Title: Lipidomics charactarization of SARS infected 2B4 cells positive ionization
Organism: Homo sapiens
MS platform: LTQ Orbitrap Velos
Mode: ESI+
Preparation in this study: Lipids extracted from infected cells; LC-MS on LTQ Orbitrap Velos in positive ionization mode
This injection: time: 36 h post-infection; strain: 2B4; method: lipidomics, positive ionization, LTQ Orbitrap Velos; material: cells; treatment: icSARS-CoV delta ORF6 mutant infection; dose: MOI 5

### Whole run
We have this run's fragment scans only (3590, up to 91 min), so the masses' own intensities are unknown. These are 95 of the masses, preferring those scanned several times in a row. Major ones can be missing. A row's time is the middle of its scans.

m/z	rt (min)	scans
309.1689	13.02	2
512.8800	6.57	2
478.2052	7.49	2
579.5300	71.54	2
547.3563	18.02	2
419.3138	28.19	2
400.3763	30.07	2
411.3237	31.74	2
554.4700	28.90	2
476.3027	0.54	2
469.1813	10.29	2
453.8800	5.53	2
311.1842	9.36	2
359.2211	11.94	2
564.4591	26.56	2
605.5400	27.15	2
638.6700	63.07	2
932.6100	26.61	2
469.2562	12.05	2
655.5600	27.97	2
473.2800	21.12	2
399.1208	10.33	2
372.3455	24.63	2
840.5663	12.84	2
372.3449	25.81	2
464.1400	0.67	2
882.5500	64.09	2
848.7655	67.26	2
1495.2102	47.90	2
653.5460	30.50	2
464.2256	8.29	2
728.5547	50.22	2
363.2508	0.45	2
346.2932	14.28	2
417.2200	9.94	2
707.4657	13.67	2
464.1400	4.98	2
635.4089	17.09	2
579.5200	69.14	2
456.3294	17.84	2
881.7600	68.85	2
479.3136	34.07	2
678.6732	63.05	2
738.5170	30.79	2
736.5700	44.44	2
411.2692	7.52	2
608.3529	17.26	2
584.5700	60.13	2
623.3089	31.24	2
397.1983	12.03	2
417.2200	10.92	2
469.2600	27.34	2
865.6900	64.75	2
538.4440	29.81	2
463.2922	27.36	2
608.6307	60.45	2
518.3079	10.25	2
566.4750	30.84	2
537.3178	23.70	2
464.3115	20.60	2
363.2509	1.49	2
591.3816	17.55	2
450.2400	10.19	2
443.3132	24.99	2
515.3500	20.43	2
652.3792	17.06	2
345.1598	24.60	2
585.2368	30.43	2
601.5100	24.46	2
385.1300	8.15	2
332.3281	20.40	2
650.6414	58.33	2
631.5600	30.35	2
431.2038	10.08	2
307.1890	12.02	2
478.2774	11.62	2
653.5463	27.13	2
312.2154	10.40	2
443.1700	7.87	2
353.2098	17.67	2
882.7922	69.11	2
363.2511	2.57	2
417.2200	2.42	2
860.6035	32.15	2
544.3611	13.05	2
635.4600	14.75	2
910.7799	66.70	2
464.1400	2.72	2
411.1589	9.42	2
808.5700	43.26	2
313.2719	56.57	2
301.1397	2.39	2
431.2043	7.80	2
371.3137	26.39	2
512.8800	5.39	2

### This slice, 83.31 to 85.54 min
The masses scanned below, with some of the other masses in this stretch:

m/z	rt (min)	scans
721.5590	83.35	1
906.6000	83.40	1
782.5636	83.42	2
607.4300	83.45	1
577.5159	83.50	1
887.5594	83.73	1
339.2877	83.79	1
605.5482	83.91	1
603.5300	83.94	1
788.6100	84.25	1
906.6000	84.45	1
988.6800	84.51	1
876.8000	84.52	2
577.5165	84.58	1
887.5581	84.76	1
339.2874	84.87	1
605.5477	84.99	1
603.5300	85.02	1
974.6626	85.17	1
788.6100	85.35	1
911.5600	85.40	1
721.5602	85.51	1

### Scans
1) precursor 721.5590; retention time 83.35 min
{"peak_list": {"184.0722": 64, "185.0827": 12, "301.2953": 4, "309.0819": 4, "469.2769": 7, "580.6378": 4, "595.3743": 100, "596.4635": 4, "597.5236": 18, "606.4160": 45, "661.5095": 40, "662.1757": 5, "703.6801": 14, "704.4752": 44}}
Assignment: Ion formula probably C42H78N2O5P+. A better scan would help confirm this.

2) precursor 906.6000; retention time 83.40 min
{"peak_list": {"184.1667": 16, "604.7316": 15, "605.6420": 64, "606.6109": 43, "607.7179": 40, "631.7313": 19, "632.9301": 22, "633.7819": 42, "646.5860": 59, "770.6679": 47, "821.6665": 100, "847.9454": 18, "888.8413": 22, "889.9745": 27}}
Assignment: Ion formula probably C47H89NO13P+. This ion alone may not settle the call. Much of the strong signal is not assigned to this ion.

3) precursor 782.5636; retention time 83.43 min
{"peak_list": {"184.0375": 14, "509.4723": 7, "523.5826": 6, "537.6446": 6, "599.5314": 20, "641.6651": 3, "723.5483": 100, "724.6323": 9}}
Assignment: A weak lead: PC 34:1, C42H82NO8P, [M+Na]+. A better scan would help confirm this. Confidence 0.66.
Assigned peaks:
  184.0375 C11H6NO2+

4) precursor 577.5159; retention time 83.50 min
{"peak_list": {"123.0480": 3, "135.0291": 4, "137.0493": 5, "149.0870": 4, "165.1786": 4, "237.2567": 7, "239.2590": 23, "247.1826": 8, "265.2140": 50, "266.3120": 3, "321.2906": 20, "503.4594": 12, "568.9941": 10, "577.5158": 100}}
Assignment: Ion formula probably C37H69O4+.

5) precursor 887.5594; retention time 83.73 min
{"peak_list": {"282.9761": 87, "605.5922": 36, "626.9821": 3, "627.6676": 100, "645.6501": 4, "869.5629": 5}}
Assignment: Ion formula probably C45H85NaO13P+. A better scan would help confirm this.

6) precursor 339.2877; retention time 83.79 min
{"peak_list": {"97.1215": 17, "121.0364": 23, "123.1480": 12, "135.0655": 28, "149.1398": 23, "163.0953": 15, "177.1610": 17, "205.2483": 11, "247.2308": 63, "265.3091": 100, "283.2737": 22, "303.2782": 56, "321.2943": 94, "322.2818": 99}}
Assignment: Ion formula probably C21H39O3+. A better scan would help confirm this. Much of the strong signal is not assigned to this ion.

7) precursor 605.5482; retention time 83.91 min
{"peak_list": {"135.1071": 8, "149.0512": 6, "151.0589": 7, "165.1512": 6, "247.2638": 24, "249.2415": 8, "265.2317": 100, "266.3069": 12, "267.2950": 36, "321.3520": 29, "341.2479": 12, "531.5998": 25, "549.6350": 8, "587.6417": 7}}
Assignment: Ion formula probably C39H73O4+. A better scan would help confirm this.

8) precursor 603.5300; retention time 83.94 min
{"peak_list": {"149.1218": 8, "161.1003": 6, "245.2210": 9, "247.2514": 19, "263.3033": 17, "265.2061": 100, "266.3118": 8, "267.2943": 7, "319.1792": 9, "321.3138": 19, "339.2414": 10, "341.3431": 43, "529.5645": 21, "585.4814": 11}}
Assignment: Ion formula probably C39H71O4+. A better scan would help confirm this. Much of the strong signal is not assigned to this ion.

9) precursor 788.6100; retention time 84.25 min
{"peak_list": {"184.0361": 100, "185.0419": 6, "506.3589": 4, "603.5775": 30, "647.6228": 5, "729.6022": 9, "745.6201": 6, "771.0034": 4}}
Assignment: Ion formula probably C44H87NO8P+. A better scan would help confirm this. Confidence 0.71.
Assigned peaks:
  184.0361 C4H11NO5P+

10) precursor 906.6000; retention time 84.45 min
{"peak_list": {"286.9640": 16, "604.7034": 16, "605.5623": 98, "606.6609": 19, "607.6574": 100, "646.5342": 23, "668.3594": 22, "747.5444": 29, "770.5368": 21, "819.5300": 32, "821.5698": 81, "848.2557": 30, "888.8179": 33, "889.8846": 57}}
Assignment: Ion formula probably C47H89NO13P+. This ion alone may not settle the call.

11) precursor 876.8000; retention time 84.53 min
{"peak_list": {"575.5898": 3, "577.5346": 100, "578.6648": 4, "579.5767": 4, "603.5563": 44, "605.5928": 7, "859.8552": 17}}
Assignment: Ion formula probably C55H106NO6+. A better scan would help confirm this.

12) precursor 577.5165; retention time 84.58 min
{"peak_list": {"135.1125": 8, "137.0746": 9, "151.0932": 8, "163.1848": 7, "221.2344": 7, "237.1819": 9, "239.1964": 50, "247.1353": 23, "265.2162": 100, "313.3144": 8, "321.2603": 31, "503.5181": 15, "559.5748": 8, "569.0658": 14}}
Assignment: Ion formula probably C37H69O4+.

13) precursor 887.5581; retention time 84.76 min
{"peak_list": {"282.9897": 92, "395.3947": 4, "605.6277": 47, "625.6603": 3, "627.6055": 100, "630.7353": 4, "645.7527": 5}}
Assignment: Ion formula probably C47H84O13P+. A better scan would help confirm this.

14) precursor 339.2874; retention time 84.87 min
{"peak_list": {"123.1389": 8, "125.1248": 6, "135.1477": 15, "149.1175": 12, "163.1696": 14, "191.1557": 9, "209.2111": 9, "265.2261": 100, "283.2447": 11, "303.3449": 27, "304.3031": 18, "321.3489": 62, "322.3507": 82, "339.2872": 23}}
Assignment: The ion is C21H39O3+. A better scan would help confirm this. Much of the strong signal is not assigned to this ion.

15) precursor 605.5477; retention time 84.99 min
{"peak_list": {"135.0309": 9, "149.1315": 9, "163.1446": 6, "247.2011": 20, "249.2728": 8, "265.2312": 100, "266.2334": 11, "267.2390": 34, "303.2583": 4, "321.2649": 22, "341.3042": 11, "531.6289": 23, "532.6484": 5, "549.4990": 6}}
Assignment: Ion formula probably C39H73O4+. Much of the strong signal is not assigned to this ion.

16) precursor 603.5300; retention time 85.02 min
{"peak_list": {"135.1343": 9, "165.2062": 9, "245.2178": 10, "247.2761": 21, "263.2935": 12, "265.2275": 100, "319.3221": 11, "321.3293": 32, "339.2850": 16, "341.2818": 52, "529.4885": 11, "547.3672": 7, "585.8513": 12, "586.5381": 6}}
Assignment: Ion formula probably C39H71O4+. A better scan would help confirm this. Much of the strong signal is not assigned to this ion.

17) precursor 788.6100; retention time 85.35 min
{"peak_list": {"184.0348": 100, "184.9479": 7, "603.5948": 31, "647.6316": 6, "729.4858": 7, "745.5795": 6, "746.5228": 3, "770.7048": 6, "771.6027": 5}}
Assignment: Ion formula probably C44H87NO8P+. A better scan would help confirm this. Confidence 0.74.
Assigned peaks:
  184.0348 C8H8O5+•
  184.9479 C2H2O8P+
  647.6316 C43H83O3+

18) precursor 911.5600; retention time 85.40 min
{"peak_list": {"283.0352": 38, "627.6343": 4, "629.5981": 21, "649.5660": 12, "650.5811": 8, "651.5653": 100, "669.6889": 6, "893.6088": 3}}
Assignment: Ion formula probably C49H84O13P+. A better scan would help confirm this.

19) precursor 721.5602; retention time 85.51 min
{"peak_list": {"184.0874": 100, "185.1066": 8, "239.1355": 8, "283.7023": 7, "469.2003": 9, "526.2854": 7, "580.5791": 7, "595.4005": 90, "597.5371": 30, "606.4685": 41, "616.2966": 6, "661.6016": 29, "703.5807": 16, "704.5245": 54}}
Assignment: Ion formula probably C42H78N2O5P+. A better scan would help confirm this.

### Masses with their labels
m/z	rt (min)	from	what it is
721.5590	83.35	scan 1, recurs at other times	tentatively C42H78N2O5P+ (perhaps background, or a peak's tail)
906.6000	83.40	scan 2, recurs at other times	tentatively C47H89NO13P+ (the spectrum may be mixed) (perhaps background, or a peak's tail)
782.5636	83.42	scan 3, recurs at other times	tentatively PC 34:1, C42H82NO8P [M+Na]+ (perhaps background, or a peak's tail)
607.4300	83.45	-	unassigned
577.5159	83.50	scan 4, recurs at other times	tentatively C37H69O4+ (perhaps background, or a peak's tail)
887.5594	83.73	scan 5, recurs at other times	tentatively C45H85NaO13P+ (perhaps background, or a peak's tail)
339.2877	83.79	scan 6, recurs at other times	tentatively C21H39O3+ (the spectrum may be mixed) (perhaps background, or a peak's tail)
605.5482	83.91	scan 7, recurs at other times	tentatively C39H73O4+ (perhaps background, or a peak's tail)
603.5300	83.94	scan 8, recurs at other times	tentatively C39H71O4+ (the spectrum may be mixed) (perhaps background, or a peak's tail)
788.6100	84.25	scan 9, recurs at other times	tentatively C44H87NO8P+ (perhaps background, or a peak's tail)
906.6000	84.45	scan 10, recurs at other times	tentatively C47H89NO13P+ (perhaps background, or a peak's tail)
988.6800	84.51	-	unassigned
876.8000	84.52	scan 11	tentatively C55H106NO6+
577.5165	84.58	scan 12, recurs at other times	tentatively C37H69O4+ (perhaps background, or a peak's tail)
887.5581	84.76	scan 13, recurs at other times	tentatively C47H84O13P+ (perhaps background, or a peak's tail)
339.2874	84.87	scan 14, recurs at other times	probably C21H39O3+ (the spectrum may be mixed) (perhaps background, or a peak's tail)
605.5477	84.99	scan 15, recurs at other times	tentatively C39H73O4+ (the spectrum may be mixed) (perhaps background, or a peak's tail)
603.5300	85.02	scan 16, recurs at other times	tentatively C39H71O4+ (the spectrum may be mixed) (perhaps background, or a peak's tail)
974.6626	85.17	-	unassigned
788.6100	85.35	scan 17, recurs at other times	tentatively C44H87NO8P+ (perhaps background, or a peak's tail)
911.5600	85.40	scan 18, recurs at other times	tentatively C49H84O13P+ (perhaps background, or a peak's tail)
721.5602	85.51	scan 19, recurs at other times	tentatively C42H78N2O5P+ (perhaps background, or a peak's tail)